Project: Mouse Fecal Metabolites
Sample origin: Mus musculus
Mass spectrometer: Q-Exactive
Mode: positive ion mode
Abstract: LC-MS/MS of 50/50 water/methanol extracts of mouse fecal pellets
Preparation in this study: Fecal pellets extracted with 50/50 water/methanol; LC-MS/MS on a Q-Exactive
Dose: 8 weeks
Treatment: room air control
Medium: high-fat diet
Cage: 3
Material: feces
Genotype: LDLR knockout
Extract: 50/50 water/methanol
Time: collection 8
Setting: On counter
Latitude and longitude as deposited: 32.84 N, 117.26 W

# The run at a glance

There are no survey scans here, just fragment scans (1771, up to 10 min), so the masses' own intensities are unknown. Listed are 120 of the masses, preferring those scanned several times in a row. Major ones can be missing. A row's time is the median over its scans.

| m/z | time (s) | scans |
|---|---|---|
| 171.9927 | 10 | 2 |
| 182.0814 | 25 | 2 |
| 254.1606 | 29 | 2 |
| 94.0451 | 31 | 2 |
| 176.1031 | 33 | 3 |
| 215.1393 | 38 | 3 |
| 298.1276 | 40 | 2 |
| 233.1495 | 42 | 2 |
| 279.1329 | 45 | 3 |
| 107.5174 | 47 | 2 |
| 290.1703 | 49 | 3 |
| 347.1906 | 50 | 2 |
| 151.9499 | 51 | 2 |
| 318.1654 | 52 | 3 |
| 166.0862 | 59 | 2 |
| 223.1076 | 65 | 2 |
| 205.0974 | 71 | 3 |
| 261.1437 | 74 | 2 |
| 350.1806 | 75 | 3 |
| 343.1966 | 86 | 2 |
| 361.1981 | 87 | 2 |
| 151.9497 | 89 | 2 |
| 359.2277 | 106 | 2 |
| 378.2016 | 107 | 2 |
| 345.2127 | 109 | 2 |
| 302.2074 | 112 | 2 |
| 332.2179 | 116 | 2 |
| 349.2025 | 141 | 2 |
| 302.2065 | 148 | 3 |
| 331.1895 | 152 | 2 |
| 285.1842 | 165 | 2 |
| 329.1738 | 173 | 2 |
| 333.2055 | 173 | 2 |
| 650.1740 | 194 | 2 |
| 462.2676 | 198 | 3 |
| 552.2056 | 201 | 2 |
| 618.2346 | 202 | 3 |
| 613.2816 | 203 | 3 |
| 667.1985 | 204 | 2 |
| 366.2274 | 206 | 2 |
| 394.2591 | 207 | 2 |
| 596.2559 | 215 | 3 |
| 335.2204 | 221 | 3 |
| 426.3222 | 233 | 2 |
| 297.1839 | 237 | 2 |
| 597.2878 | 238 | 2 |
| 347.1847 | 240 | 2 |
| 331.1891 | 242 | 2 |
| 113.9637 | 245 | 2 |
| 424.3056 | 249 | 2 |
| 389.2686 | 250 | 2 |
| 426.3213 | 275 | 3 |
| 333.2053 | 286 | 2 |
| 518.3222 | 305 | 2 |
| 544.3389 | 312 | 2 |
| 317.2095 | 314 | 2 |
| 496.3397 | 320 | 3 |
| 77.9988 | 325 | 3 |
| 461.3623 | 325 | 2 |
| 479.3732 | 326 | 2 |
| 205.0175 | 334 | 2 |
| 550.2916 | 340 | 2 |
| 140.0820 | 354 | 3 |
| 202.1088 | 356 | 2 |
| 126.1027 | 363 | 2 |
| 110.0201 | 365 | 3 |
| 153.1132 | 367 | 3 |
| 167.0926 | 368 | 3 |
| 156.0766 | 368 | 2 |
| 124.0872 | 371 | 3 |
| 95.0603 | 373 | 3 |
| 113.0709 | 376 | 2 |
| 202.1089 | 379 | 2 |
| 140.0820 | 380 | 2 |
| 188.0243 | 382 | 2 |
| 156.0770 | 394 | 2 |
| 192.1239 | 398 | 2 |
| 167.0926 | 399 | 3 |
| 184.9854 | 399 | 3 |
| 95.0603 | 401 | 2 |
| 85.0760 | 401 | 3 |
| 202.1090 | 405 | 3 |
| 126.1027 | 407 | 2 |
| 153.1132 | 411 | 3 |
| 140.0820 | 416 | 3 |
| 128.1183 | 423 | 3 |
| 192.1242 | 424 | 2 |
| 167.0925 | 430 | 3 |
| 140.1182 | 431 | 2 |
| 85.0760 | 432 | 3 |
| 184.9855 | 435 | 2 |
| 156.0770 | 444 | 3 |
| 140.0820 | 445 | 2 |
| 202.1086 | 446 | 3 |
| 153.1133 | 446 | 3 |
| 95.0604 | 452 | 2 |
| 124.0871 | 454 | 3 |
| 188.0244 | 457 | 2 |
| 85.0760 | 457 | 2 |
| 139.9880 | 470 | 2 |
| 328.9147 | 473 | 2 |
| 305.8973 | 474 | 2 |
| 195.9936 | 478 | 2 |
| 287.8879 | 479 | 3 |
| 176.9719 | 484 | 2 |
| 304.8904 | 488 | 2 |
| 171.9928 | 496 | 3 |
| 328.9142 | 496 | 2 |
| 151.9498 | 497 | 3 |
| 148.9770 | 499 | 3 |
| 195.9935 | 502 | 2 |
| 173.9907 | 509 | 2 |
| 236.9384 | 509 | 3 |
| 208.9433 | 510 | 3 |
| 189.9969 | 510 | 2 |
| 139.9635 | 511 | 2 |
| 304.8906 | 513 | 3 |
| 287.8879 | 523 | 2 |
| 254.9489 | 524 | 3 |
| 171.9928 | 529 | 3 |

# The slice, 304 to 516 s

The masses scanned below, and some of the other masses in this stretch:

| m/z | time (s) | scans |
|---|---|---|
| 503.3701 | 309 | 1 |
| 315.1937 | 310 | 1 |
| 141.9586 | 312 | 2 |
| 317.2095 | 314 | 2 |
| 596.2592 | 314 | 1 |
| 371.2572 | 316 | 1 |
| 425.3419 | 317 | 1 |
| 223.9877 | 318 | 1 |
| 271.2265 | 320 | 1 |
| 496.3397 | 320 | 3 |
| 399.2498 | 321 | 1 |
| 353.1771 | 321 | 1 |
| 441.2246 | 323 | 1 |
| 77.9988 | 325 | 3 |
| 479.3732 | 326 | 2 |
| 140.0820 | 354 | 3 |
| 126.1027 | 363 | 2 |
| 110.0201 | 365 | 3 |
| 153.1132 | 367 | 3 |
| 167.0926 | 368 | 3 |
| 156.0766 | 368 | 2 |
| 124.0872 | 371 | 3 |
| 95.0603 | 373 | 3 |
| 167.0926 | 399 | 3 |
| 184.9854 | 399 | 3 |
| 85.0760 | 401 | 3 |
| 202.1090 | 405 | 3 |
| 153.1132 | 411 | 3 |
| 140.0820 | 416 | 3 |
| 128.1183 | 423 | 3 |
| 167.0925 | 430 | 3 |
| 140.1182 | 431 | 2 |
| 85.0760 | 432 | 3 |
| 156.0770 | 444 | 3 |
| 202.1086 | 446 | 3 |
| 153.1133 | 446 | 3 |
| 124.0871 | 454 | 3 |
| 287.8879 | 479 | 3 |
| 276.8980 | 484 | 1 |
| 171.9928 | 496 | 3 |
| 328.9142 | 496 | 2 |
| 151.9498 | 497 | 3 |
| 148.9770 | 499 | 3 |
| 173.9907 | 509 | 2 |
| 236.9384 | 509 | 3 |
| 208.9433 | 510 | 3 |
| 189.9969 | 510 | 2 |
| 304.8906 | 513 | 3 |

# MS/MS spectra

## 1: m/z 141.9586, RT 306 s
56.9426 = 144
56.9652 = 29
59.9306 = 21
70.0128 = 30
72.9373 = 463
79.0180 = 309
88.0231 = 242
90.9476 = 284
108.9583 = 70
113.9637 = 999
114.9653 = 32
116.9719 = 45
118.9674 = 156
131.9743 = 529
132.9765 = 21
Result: Likely inorganic or metal-containing ion.

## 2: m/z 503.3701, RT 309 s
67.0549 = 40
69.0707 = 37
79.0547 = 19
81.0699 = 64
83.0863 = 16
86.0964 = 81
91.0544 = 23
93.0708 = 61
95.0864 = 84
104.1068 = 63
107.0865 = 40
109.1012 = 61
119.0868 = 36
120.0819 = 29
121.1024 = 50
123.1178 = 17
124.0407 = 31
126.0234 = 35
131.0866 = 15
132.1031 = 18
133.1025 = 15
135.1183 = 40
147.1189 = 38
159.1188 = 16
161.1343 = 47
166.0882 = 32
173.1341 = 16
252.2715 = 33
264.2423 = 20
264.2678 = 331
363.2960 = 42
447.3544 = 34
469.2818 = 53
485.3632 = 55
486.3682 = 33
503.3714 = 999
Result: Small ions: 132.1031 C6H14NO2+, 120.0819 C8H10N+, 109.1012 C8H13+, 107.0865 C8H11+, 104.1068 C5H14NO+, 95.0864 C7H11+, 93.0708 C7H9+, 91.0544 C7H7+, 86.0964 C5H12N+, 81.0699 C6H9+, 79.0547 C6H7+, 69.0707 C5H9+, 67.0549 C5H7+.

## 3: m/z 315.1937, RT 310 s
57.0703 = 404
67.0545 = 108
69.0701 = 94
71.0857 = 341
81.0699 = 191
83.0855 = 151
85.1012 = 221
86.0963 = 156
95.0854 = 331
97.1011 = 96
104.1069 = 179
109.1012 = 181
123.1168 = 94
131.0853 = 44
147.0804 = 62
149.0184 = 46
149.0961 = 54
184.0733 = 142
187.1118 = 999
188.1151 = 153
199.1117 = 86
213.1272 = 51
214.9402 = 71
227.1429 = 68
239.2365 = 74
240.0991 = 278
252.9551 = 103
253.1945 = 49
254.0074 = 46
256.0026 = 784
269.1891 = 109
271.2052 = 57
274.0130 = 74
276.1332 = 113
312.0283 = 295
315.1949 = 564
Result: Precursor loses CH2O2 to 269.1891. Small ions: 123.1168 C9H15+, 109.1012 C8H13+, 104.1069 C5H14NO+, 97.1011 C7H13+, 95.0854 C7H11+, 86.0963 C5H12N+, 85.1012 C6H13+, 83.0855 C6H11+, 81.0699 C6H9+, 71.0857 C5H11+, 69.0701 C5H9+, 67.0545 C5H7+, 57.0703 C4H9+.

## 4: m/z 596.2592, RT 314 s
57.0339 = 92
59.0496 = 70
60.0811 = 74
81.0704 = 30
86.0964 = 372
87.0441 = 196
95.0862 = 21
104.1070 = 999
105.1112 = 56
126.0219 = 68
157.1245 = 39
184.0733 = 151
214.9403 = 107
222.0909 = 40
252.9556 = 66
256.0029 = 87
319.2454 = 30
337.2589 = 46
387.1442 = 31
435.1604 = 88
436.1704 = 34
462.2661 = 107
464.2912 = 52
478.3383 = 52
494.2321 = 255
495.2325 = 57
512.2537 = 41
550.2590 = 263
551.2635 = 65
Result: Ion formula probably C26H46NO10S2+. This scan alone may not settle the call.
Chance of each structure for C26H45NO10S2 [M+H]+: 3-Sulfocholyltaurine, CC(CCC(=O)NCCS(=O)(=O)O)C1CCC2C3C(O)CC4CC(OS(=O)(=O)O)CCC4(C)C3CC(O)C12C 11%; CC(CCC(=O)NCCS(=O)(=O)O)C1CCC2C3C(OS(=O)(=O)O)CC4CC(O)CCC4(C)C3CC(O)C12C 6%; CC(CCC(=O)NCCS(=O)(=O)O)C1CCC2C3C(OS(=O)(=O)O)C(O)C4CC(O)CCC4(C)C3CCC12C 3%; other 80%
Peaks: m/z 57.0339 C3H5O+; m/z 59.0496 C3H7O+; m/z 60.0811 C3H10N+; m/z 86.0964 C5H12N+; m/z 87.0441 C4H7O2+; m/z 104.1070 C5H14NO+; m/z 126.0219 C2H8NO3S+; m/z 337.2589 C17H37O6+; m/z 494.2321 C26H38O7S+•; m/z 512.2537 C22H42NO10S+ (loss of C4H4S)

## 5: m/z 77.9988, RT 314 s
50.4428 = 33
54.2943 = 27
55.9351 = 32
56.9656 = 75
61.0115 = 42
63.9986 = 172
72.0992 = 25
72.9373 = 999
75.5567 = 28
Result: Likely inorganic or metal-containing ion. This scan alone may not settle the call.

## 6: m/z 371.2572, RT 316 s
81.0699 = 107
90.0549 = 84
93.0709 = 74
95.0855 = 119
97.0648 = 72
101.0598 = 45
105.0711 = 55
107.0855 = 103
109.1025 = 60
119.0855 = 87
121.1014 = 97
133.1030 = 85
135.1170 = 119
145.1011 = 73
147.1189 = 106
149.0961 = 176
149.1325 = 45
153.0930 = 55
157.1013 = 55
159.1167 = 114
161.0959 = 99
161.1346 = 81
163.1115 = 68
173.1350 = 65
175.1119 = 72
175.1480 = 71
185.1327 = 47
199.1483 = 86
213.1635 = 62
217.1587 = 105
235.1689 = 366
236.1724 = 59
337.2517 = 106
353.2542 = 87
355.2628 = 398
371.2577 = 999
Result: The ion is C24H35O3+. Likely class: Steroids and steroid derivatives.
Peaks: m/z 81.0699 C6H9+; m/z 93.0709 C7H9+; m/z 95.0855 C7H11+; m/z 97.0648 C6H9O+; m/z 101.0598 C5H9O2+; m/z 107.0855 C8H11+; m/z 119.0855 C9H11+; m/z 121.1014 C9H13+; m/z 135.1170 C10H15+; m/z 145.1011 C11H13+; m/z 149.0961 C10H13O+; m/z 149.1325 C11H17+; m/z 157.1013 C12H13+; m/z 159.1167 C12H15+; m/z 161.0959 C11H13O+; m/z 163.1115 C11H15O+; m/z 175.1119 C12H15O+; m/z 175.1480 C13H19+; m/z 185.1327 C14H17+; m/z 199.1483 C15H19+; m/z 213.1635 C16H21+; m/z 217.1587 C15H21O+; m/z 235.1689 C15H23O2+; m/z 371.2577 C24H35O3+ (precursor)

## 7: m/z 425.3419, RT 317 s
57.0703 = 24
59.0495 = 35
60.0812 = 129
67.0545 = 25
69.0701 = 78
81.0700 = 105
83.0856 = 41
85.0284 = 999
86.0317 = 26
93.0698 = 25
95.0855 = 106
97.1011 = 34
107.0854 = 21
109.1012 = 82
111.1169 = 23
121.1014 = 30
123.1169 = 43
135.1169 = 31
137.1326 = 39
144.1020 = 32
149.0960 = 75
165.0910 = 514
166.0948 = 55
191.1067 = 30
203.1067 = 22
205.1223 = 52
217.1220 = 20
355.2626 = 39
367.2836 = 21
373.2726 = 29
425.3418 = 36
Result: [M+H]+ of C29H44O2; a weak lead is alpha-Tocotrienol, CC(C)=CCCC(C)=CCCC(C)=CCCC1(C)CCc2c(C)c(O)c(C)c(C)c2O1 or something close to it. Likely class: Prenol lipids.
Chance of each structure for C29H44O2 [M+H]+: alpha-Tocotrienol, CC(C)=CCCC(C)=CCCC(C)=CCCC1(C)CCc2c(C)c(O)c(C)c(C)c2O1 42%; C=C(CCC=C(C)CCC=C(C)CCC=C(C)C)CCc1c(C)c(O)c(C)c(C)c1O 6%; C=CC(=C(C)CCC=C(C)CCCC(C)C)C1(C)CCc2c(C)c(O)c(C)c(C)c2O1 4%; other 48%
Peaks: m/z 69.0701 C5H9+; m/z 81.0700 C6H9+; m/z 83.0856 C6H11+; m/z 85.0284 C4H5O2+; m/z 95.0855 C7H11+; m/z 109.1012 C8H13+; m/z 123.1169 C9H15+; m/z 149.0960 C10H13O+; m/z 165.0910 C10H13O2+; m/z 205.1223 C13H17O2+; m/z 425.3418 C29H45O2+ (precursor)

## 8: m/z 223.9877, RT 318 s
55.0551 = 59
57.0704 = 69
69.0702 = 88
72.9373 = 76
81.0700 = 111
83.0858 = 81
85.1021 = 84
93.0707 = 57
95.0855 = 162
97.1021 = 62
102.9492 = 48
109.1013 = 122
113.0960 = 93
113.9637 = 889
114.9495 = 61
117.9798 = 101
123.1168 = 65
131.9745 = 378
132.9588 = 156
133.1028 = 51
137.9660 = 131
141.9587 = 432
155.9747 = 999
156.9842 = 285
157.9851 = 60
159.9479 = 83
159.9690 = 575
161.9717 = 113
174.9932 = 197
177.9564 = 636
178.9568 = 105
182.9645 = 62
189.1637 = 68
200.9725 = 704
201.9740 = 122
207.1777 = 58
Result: Likely inorganic or metal-containing ion.

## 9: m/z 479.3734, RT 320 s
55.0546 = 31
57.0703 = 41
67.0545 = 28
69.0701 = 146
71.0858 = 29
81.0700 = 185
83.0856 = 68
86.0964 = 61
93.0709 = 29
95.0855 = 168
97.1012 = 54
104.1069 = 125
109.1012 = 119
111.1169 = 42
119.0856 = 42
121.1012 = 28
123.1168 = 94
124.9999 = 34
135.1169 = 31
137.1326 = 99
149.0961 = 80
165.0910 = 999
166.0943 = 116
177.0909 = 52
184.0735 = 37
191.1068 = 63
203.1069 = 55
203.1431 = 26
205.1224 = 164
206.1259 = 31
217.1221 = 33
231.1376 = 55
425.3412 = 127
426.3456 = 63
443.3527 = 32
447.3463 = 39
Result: [M+H]+ of C29H50O5; a weak lead is Cc1c(C)c2c(c(C)c1O)CCC(C)(CCCC(C)CCCC(C)(O)CCC(O)C(C)(C)O)O2 or something close to it. Likely class: Prenol lipids.
Chance of each structure for C29H50O5 [M+H]+: Cc1c(C)c2c(c(C)c1O)CCC(C)(CCCC(C)CCCC(C)(O)CCC(O)C(C)(C)O)O2 12%; CCC(O)C(O)CCC(C)(O)CCCC(C)CCCC1(C)CCc2c(C)c(O)c(C)c(C)c2O1 6%; Cc1c(C)c2c(c(C)c1O)CCC(C)(CCCC(CO)CCCC(CO)CCCC(C)CO)O2 4%; other 78%
Peaks: m/z 57.0703 C4H9+; m/z 69.0701 C5H9+; m/z 81.0700 C6H9+; m/z 83.0856 C6H11+; m/z 95.0855 C7H11+; m/z 97.1012 C7H13+; m/z 109.1012 C8H13+; m/z 111.1169 C8H15+; m/z 119.0856 C9H11+; m/z 123.1168 C9H15+; m/z 137.1326 C10H17+; m/z 149.0961 C10H13O+; m/z 165.0910 C10H13O2+; m/z 177.0909 C11H13O2+; m/z 191.1068 C12H15O2+; m/z 203.1069 C13H15O2+; m/z 205.1224 C13H17O2+; m/z 231.1376 C15H19O2+; m/z 425.3412 C29H45O2+ (loss of 3 H2O)

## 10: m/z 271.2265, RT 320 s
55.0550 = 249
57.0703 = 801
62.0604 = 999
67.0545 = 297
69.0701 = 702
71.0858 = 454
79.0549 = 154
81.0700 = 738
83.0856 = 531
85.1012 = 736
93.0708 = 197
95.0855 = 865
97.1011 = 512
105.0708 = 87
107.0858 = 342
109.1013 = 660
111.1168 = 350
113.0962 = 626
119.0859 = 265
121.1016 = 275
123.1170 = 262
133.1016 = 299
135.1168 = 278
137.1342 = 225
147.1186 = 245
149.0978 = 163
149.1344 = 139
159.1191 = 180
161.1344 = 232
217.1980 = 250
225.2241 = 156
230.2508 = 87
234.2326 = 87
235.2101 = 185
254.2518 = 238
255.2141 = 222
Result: Ion C16H31O3+, likely [M+H]+ of C16H30O3; structure open. Likely class: Fatty Acyls.
Peaks: m/z 55.0550 C4H7+; m/z 57.0703 C4H9+; m/z 67.0545 C5H7+; m/z 69.0701 C5H9+; m/z 71.0858 C5H11+; m/z 79.0549 C6H7+; m/z 81.0700 C6H9+; m/z 83.0856 C6H11+; m/z 85.1012 C6H13+; m/z 93.0708 C7H9+; m/z 95.0855 C7H11+; m/z 97.1011 C7H13+; m/z 105.0708 C8H9+; m/z 107.0858 C8H11+; m/z 109.1013 C8H13+; m/z 111.1168 C8H15+; m/z 113.0962 C7H13O+; m/z 119.0859 C9H11+; m/z 121.1016 C9H13+; m/z 123.1170 C9H15+; m/z 133.1016 C10H13+; m/z 135.1168 C10H15+

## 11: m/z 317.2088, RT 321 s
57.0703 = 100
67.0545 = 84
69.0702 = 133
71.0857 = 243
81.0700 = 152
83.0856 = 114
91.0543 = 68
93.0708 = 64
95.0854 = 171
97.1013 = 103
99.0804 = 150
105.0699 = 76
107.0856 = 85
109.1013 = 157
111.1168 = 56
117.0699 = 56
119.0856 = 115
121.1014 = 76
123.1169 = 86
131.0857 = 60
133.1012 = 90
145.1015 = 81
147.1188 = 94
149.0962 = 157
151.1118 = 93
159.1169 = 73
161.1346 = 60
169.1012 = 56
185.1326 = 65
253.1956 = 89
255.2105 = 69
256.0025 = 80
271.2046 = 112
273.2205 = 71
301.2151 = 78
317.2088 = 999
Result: Ion C18H30NaO3+, likely [M+Na]+ of C18H30O3; structure open.
Peaks: m/z 57.0703 C4H9+; m/z 67.0545 C5H7+; m/z 69.0702 C5H9+; m/z 71.0857 C5H11+; m/z 81.0700 C6H9+; m/z 83.0856 C6H11+; m/z 91.0543 C7H7+; m/z 93.0708 C7H9+; m/z 95.0854 C7H11+; m/z 97.1013 C7H13+; m/z 99.0804 C6H11O+; m/z 105.0699 C8H9+; m/z 107.0856 C8H11+; m/z 109.1013 C8H13+; m/z 111.1168 C8H15+; m/z 117.0699 C9H9+; m/z 119.0856 C9H11+; m/z 121.1014 C9H13+; m/z 123.1169 C9H15+; m/z 131.0857 C10H11+; m/z 133.1012 C10H13+; m/z 145.1015 C11H13+; m/z 149.0962 C10H13O+; m/z 151.1118 C10H15O+; m/z 159.1169 C12H15+; m/z 169.1012 C13H13+; m/z 271.2046 C17H28NaO+ (loss of CH2O2); m/z 273.2205 C17H30NaO+ (loss of CO2); m/z 317.2088 C18H30NaO3+ (precursor)

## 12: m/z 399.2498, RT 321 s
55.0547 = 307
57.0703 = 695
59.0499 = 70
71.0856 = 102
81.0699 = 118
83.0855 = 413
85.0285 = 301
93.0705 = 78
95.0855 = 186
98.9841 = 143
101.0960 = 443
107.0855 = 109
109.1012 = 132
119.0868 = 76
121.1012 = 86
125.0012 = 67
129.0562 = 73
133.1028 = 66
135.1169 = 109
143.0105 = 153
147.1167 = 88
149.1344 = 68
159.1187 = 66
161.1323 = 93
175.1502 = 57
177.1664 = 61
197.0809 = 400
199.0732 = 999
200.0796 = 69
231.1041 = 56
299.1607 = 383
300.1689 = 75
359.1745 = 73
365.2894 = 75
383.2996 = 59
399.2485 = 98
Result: Tentatively Tri(butoxyethyl)phosphate, CCCCOCCOP(=O)(OCCOCCCC)OCCOCCCC (C18H39O7P, [M+H]+).
Chance of each structure for C18H39O7P [M+H]+: Tri(butoxyethyl)phosphate, CCCCOCCOP(=O)(OCCOCCCC)OCCOCCCC 67%; tris[2-(2-methylpropoxy)ethyl] phosphate, CC(C)COCCOP(=O)(OCCOCC(C)C)OCCOCC(C)C 3%; tris(2-butan-2-yloxyethyl) phosphate, CCC(C)OCCOP(=O)(OCCOC(C)CC)OCCOC(C)CC 3%; other 27%
Peaks: m/z 55.0547 C4H7+; m/z 57.0703 C4H9+; m/z 59.0499 C3H7O+; m/z 71.0856 C5H11+; m/z 81.0699 C6H9+; m/z 83.0855 C6H11+; m/z 85.0285 C4H5O2+; m/z 93.0705 C7H9+; m/z 95.0855 C7H11+; m/z 98.9841 H4O4P+; m/z 101.0960 C6H13O+; m/z 107.0855 C8H11+; m/z 109.1012 C8H13+; m/z 121.1012 C9H13+; m/z 135.1169 C10H15+; m/z 143.0105 C2H8O5P+; m/z 147.1167 C11H15+; m/z 161.1323 C12H17+; m/z 197.0809 C10H13O4+; m/z 199.0732 C6H16O5P+; m/z 299.1607 C12H28O6P+; m/z 399.2485 C18H40O7P+ (precursor)

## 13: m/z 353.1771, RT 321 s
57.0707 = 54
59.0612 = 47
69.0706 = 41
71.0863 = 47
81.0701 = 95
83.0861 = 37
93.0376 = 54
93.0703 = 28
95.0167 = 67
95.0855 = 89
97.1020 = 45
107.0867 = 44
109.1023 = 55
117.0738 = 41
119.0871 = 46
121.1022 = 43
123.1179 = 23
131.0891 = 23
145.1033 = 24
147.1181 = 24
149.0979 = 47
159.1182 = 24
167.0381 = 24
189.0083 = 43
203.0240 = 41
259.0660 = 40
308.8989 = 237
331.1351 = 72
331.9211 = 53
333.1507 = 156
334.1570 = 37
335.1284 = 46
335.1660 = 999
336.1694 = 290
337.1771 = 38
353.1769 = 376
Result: Precursor loses H2O to 335.1660. Small ions: 109.1023 C8H13+, 95.0855 C7H11+, 81.0701 C6H9+, 57.0707 C4H9+. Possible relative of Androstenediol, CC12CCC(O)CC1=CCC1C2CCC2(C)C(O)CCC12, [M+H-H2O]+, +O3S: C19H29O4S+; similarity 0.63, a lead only.

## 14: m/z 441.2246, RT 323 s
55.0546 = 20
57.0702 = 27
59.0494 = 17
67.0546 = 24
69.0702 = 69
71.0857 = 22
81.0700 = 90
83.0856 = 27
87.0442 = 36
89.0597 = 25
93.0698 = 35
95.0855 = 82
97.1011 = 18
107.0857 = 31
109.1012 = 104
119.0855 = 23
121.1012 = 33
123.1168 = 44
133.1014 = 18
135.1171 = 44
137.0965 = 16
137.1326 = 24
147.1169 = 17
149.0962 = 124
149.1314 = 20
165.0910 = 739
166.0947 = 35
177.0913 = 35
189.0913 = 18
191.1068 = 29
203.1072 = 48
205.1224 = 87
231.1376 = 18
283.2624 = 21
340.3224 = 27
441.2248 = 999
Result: Ion C24H34NaO6+, likely [M+Na]+ of C24H34O6; structure open. Likely class: Prenol lipids. This ion alone may not settle the call.
Peaks: m/z 69.0702 C5H9+; m/z 81.0700 C6H9+; m/z 87.0442 C4H7O2+; m/z 93.0698 C7H9+; m/z 95.0855 C7H11+; m/z 107.0857 C8H11+; m/z 109.1012 C8H13+; m/z 121.1012 C9H13+; m/z 123.1168 C9H15+; m/z 135.1171 C10H15+; m/z 149.0962 C10H13O+; m/z 165.0910 C10H13O2+; m/z 177.0913 C11H13O2+; m/z 203.1072 C13H15O2+; m/z 205.1224 C13H17O2+; m/z 441.2248 C24H34NaO6+ (precursor)

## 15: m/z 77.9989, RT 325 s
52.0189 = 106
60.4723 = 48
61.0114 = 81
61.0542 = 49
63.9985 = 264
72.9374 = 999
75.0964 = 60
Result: Likely inorganic or metal-containing ion. This scan alone may not settle the call.

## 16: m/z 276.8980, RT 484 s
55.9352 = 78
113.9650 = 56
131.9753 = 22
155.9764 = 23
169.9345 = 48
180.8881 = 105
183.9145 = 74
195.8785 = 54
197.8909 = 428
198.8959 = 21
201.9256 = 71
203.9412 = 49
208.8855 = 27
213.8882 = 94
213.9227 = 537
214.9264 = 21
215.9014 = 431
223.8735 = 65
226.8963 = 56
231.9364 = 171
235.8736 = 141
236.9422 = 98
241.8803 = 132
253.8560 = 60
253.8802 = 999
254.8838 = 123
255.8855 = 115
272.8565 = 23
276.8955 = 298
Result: Likely inorganic or metal-containing ion.

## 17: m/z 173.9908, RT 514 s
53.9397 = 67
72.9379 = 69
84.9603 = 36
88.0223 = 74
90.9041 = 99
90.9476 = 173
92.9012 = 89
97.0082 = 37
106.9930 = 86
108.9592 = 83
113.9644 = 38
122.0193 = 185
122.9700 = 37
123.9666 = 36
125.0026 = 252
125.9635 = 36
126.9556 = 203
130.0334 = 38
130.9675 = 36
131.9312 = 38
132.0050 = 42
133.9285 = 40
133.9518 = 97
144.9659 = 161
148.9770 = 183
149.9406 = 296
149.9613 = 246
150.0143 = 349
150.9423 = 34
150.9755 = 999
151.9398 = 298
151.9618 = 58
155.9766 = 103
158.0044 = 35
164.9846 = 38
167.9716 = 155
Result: Likely inorganic or metal-containing ion.

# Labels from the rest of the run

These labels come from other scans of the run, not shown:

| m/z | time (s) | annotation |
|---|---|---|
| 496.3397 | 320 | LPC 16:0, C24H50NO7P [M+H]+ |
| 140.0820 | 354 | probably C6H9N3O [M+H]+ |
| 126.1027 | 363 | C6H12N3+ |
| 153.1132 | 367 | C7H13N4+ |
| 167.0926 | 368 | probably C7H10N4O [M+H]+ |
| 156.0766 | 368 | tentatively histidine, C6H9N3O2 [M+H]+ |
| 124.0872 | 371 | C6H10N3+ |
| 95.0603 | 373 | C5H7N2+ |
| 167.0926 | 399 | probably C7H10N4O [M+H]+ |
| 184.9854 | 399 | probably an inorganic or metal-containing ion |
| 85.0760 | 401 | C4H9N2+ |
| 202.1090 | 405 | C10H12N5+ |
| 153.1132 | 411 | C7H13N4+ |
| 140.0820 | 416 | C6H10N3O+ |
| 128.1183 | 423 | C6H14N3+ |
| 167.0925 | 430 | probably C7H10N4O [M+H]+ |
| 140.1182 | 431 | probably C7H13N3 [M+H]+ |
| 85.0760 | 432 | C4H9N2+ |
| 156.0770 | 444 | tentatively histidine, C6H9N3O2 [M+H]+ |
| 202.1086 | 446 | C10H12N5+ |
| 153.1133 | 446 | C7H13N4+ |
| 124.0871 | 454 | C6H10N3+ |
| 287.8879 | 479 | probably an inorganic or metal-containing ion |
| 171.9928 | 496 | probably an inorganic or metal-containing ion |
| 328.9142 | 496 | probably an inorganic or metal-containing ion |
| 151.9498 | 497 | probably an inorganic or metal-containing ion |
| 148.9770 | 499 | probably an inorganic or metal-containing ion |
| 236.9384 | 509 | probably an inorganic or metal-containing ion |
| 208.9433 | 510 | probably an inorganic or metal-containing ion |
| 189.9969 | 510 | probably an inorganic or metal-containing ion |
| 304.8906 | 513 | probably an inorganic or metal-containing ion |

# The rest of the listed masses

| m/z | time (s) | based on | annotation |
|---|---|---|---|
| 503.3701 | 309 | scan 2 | not assigned |
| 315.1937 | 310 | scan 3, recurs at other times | not assigned (perhaps background, or a peak's tail) |
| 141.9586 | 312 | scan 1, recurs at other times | probably an inorganic or metal-containing ion (perhaps background, or a peak's tail) |
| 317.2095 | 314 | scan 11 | probably C18H30O3 [M+Na]+ |
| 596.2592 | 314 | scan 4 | tentatively C26H46NO10S2+ |
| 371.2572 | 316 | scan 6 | C24H35O3+ |
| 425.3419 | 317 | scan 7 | tentatively alpha-Tocotrienol or an isomer, C29H44O2 [M+H]+ |
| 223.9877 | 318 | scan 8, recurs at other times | probably an inorganic or metal-containing ion (perhaps background, or a peak's tail) |
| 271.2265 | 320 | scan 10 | probably C16H30O3 [M+H]+ |
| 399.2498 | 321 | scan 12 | tentatively Tri(butoxyethyl)phosphate, C18H39O7P [M+H]+, usually a lab contaminant |
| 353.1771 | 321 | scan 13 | not assigned |
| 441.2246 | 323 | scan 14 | probably C24H34O6 [M+Na]+ |
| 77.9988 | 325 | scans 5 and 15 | probably an inorganic or metal-containing ion |
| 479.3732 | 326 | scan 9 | tentatively Cc1c(C)c2c(c(C)c1O)CCC(C)(CCCC(C)CCCC(C)(O)CCC(O)C(C)(C)O)O2 or an isomer, C29H50O5 [M+H]+ |
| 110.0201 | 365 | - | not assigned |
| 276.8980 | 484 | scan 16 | probably an inorganic or metal-containing ion |
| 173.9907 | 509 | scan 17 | probably an inorganic or metal-containing ion |